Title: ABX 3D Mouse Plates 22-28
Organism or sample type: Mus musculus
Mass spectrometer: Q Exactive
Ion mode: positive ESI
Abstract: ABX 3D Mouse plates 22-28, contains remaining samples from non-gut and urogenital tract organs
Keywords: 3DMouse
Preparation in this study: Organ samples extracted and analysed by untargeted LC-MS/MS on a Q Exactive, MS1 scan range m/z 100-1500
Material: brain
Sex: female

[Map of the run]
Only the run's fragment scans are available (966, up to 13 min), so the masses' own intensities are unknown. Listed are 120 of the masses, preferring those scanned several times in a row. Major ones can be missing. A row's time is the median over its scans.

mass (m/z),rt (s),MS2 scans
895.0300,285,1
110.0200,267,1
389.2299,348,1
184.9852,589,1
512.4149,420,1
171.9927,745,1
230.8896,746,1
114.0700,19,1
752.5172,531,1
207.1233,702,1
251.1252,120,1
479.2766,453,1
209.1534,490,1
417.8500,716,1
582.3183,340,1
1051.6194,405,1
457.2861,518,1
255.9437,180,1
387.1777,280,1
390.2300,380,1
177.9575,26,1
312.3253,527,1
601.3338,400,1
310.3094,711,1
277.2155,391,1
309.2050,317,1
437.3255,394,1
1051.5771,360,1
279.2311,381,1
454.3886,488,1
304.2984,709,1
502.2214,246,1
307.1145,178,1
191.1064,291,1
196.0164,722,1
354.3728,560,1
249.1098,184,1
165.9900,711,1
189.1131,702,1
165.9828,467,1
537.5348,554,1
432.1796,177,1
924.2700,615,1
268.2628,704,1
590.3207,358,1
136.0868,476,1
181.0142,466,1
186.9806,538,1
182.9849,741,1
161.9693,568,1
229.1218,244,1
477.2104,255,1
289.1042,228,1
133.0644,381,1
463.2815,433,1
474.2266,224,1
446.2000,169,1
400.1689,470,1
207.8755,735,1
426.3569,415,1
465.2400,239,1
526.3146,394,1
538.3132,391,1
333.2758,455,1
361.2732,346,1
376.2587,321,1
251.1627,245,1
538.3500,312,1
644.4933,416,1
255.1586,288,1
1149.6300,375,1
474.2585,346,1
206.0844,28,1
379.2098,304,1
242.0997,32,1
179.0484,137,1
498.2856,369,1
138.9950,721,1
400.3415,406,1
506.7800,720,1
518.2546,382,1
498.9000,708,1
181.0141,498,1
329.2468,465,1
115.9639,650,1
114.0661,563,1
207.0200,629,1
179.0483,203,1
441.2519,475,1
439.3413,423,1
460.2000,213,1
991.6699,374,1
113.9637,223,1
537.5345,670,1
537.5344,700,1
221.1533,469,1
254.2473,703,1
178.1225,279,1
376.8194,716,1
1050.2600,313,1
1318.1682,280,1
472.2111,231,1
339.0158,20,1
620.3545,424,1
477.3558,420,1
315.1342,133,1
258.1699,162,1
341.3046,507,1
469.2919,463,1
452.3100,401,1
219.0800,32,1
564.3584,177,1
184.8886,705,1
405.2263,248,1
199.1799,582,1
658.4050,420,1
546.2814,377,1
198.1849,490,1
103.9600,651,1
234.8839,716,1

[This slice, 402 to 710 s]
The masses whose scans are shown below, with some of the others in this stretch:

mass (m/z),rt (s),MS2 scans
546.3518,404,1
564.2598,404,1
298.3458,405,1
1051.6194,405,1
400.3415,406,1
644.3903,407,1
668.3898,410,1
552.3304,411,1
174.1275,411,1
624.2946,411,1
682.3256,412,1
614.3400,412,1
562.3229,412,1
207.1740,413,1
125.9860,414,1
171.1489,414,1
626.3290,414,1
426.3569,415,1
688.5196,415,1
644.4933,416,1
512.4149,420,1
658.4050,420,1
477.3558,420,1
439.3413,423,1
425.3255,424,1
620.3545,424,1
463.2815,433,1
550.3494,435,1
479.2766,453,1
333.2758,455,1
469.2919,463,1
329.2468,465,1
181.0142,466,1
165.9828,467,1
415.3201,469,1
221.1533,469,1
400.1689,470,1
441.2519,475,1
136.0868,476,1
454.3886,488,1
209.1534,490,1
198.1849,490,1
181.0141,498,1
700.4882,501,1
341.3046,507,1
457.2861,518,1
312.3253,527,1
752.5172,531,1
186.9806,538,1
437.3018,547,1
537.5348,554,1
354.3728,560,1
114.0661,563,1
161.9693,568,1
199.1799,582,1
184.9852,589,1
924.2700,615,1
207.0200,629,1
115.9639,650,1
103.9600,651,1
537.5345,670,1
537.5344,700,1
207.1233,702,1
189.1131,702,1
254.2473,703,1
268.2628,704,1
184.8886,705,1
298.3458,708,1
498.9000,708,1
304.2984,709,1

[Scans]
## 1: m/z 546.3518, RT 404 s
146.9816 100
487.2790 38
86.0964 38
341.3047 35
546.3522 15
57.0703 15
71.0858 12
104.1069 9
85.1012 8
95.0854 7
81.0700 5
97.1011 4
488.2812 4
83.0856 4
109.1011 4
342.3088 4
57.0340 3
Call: Precursor loses C3H9N to 487.2790. Ion C26H54NNaO7P+, likely [M+Na]+ of C26H54NO7P; structure open. Estimated probability 1.00. Class: Glycerophospholipids.

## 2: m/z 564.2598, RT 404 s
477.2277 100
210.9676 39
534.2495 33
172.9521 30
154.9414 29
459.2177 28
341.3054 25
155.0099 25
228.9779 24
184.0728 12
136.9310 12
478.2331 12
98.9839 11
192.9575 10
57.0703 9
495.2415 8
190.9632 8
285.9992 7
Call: Precursor loses CH2O to 534.2495. Fragments with one fitting formula: 57.0703 C4H9+.

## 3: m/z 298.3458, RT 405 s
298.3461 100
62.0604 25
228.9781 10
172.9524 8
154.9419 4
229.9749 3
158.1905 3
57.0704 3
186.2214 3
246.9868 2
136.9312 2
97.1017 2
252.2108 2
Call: Ion formula probably C20H44N+. This scan alone may not settle the call.

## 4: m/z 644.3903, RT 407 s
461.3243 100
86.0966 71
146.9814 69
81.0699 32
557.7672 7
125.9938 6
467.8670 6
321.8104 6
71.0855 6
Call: Tentatively the lipid PC 23:1;O (C31H60NO9P, [M+Na]+). Estimated probability 0.55.

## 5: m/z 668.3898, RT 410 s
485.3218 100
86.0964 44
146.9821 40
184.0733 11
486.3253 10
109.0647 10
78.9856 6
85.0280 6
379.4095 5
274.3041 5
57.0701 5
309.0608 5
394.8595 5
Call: Ion formula probably C33H60NNaO9P+.

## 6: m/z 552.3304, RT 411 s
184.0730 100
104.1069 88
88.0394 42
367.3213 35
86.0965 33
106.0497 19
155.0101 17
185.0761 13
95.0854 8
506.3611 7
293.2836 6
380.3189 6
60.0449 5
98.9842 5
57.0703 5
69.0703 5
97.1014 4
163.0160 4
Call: Tentatively the lipid LPS 20:1 (C26H50NO9P, [M+H]+). Estimated probability 0.60.

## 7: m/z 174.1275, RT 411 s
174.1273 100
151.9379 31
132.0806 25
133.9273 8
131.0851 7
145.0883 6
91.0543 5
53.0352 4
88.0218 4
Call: Precursor loses C3H6 to 132.0806. Ion formula C12H16N+; adduct and structure open. This scan alone may not settle the call.

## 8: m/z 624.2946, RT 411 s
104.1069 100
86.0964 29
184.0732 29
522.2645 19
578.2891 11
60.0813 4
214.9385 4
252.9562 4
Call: Precursor loses CH2O2 to 578.2891. Fragments with one fitting formula: 104.1069 C5H14NO+, 86.0964 C5H12N+.

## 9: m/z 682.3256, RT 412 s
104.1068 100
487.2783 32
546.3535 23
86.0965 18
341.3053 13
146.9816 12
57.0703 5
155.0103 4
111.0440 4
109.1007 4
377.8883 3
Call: Fragments with one fitting formula: 104.1068 C5H14NO+, 86.0965 C5H12N+.

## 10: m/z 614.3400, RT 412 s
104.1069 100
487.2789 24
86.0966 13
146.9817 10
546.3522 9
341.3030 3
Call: Fragments with one fitting formula: 104.1069 C5H14NO+, 86.0966 C5H12N+.

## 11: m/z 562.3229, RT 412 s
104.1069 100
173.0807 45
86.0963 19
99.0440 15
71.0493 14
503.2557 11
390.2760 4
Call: Fragments with one fitting formula: 173.0807 C8H13O4+, 104.1069 C5H14NO+, 99.0440 C5H7O2+, 86.0963 C5H12N+, 71.0493 C4H7O+.

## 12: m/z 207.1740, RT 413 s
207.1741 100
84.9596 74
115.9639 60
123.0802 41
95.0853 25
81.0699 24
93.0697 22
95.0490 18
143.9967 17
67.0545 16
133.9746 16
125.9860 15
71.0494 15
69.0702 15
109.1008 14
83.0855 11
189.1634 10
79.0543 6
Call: Precursor loses H2O to 189.1634. Ion formula C14H23O+; adduct and structure open. Estimated probability 1.00.
Structure candidates for C14H22O [M+H]+, most likely first:
- 0.13 tetradeca-3,5,7-trien-2-one, CCCCCCC=CC=CC=CC(C)=O
- 0.87 not listed

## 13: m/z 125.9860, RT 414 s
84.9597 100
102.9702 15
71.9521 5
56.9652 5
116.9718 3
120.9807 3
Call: Probably not a sample metabolite as such: calcium adduct ion, CaC3H4NO2+. Estimated probability 0.65.

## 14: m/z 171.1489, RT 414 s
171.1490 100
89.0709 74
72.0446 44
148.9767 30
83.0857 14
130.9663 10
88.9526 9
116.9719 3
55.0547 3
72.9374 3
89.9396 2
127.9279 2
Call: [M+H]+ of C9H18N2O; best candidate, uncertain: 3-Cyclohexyl-1,1-dimethylurea, CN(C)C(=O)NC1CCCCC1. Estimated probability 0.57.
Structure candidates for C9H18N2O [M+H]+, most likely first:
- 0.57 3-Cyclohexyl-1,1-dimethylurea, CN(C)C(=O)NC1CCCCC1
- 0.43 not listed

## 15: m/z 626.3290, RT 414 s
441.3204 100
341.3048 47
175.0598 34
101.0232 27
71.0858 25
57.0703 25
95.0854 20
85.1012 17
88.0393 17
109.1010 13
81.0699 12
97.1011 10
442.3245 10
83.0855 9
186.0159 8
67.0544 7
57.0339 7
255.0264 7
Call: Ion formula probably C28H53NO12P+. Estimated probability 0.62.

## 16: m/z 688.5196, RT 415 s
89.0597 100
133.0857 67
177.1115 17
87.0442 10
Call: Ion C34H74NO12+, likely [M+NH4]+ of C34H70O12; structure open. Estimated probability 0.87. Class: Organooxygen compounds.
Structure candidates for C34H70O12 [M+NH4]+, most likely first:
- 0.36 CCCCCCCCCCCCOCCOCCOCCOCCOCCOCCOCCOCCOCCOCCOCCO
- 0.04 CCCCCCCCCCC(C)OCCOCCOCCOCCOCCOCCOCCOCCOCCOCCOCCO (in silico)
- 0.60 not listed

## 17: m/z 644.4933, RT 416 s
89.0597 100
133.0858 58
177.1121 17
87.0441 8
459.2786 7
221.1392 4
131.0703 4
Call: Ion C32H70NO11+, likely [M+NH4]+ of C32H66O11; structure open. Estimated probability 0.90. Class: Organooxygen compounds.
Structure candidates for C32H66O11 [M+NH4]+, most likely first:
- 0.37 CCCCCCCCCCCCOCCOCCOCCOCCOCCOCCOCCOCCOCCOCCO
- 0.06 CC(C)CC(C)CC(CC(C)C)OCCOCCOCCOCCOCCOCCOCCOCCOCCOCCO
- 0.04 CCCCCCCCCCC(C)OCCOCCOCCOCCOCCOCCOCCOCCOCCOCCO (in silico)
- 0.53 not listed

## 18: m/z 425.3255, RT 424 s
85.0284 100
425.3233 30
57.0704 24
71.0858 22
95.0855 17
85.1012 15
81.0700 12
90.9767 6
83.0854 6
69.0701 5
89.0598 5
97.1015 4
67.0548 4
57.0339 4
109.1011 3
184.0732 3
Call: Ion formula probably C25H45O5+. Estimated probability 0.64.

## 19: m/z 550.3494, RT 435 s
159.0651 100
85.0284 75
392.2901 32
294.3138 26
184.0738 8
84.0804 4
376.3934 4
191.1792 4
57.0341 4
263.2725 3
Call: Ion formula C27H53NO8P+; adduct and structure open. Estimated probability 0.96. Class: Glycerophospholipids.

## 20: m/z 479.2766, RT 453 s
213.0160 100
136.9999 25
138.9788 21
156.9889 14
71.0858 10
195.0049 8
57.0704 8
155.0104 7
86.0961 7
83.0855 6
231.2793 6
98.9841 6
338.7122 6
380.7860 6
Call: Fragments with one fitting formula: 86.0961 C5H12N+, 83.0855 C6H11+, 71.0858 C5H11+, 57.0704 C4H9+.

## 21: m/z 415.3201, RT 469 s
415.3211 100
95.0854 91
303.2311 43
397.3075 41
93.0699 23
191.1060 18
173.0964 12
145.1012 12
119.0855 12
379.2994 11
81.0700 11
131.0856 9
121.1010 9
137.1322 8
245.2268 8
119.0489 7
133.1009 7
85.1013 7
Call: Ion formula C27H43O3+; adduct and structure open. Estimated probability 1.00.
Structure candidates for C27H42O3 [M+H]+, most likely first:
- 0.06 7-Nor-Ergosterolide, C=C(CCC(C)C1CCC2C3=C(CCC21C)C1(C)CCC(O)CC1C(=O)O3)C(C)C
- 0.05 C=C1C(=O)CC(O)CC1=CC1OC12CCCC1(C)C(C(C)CCCC(C)C)CCC12
- 0.05 5alpha,9alpha-epidioxy-cholesta-6,8(14)-dien-3beta-ol, CC(C)CCCC(C)C1CCC2=C3C=CC45CC(O)CCC4(C)C3(CCC21C)OO5
- 0.05 CC(C)CCCC(C)C1CCC2C3C(=O)C(=O)C4=CC(O)CCC4(C)C3CCC12C
- 0.79 not listed

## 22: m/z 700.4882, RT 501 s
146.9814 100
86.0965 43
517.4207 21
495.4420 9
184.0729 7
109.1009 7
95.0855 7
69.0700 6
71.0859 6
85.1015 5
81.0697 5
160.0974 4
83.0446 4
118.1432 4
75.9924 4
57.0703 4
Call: [M+Na]+ of PC 28:0, C36H72NO8P. Estimated probability 0.94.

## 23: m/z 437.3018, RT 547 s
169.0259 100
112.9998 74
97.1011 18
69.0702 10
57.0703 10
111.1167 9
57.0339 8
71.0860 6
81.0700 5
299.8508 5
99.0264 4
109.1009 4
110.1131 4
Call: Ion C22H46O6P+, likely [M+H]+ of C22H45O6P; structure open. Estimated probability 0.74.
Structure candidates for C22H45O6P [M+H]+, most likely first:
- 0.14 CCCCCCCCC=CCCCCCCCCOCC(O)COP(=O)(O)OC (in silico)
- 0.03 CCCCCCCCCCCCCCCCCC1OCC(COP(=O)(O)OC)O1 (in silico)
- 0.83 not listed

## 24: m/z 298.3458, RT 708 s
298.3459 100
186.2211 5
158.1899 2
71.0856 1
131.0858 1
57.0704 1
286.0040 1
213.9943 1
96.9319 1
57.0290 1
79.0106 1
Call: Ion formula C20H44N+; adduct and structure open. Estimated probability 0.99. Class: Organonitrogen compounds.
Structure candidates for C20H44N [M]+, most likely first:
- 0.22 Octyl-decyl-dimethylammonium, CCCCCCCCCC[N+](C)(C)CCCCCCCC
- 0.78 not listed

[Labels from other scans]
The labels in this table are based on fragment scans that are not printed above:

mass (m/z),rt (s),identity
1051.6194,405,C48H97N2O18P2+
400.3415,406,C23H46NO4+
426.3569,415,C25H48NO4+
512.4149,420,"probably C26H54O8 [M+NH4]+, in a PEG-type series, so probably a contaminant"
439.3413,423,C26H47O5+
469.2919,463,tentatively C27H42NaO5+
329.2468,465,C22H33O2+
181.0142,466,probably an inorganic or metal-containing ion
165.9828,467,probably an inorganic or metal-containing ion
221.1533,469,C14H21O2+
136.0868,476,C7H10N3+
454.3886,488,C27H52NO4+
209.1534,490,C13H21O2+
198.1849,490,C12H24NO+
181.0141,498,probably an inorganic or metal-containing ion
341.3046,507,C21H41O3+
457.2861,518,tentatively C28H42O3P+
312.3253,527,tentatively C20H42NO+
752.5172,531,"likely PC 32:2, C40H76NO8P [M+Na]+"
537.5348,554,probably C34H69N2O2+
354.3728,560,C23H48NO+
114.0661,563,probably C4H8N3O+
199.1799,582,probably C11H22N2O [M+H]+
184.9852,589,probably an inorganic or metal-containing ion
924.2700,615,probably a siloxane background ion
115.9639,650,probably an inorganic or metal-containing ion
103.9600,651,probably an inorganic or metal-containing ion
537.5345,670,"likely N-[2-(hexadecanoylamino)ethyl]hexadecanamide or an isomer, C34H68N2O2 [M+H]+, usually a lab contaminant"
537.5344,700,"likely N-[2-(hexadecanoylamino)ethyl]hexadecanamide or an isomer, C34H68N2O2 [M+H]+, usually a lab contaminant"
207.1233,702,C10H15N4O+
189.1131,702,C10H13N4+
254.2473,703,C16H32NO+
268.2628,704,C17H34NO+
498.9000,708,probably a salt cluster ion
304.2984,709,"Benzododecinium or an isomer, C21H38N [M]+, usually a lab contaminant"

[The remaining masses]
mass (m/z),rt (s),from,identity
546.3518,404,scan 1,probably C26H54NO7P [M+Na]+
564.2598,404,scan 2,unlabelled
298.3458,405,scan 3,tentatively C20H44N+
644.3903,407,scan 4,"tentatively PC 23:1;O, C31H60NO9P [M+Na]+"
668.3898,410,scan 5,tentatively C33H60NNaO9P+
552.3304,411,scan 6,"tentatively LPS 20:1, C26H50NO9P [M+H]+"
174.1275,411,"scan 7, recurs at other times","probably C12H16N+ (perhaps background, or a peak's tail)"
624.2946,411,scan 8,unlabelled
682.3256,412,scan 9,unlabelled
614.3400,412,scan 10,unlabelled
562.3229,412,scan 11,unlabelled
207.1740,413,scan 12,C14H23O+
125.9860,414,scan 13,probably a calcium adduct ion
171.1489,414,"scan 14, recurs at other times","tentatively 3-Cyclohexyl-1,1-dimethylurea, C9H18N2O [M+H]+ (perhaps background, or a peak's tail)"
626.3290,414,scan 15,tentatively C28H53NO12P+
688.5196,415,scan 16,"probably C34H70O12 [M+NH4]+, in a PEG-type series, so probably a contaminant"
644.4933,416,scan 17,"probably C32H66O11 [M+NH4]+, in a PEG-type series, so probably a contaminant"
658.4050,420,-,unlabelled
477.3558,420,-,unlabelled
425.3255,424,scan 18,tentatively C25H45O5+
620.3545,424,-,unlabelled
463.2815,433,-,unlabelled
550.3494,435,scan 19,C27H53NO8P+
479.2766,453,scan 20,unlabelled
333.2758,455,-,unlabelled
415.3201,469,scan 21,C27H43O3+
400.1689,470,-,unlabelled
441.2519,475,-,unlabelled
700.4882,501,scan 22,"PC 28:0, C36H72NO8P [M+Na]+"
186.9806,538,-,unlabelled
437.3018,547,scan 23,probably C22H45O6P [M+H]+
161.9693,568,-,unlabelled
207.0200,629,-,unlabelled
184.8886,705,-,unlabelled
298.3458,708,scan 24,C20H44N+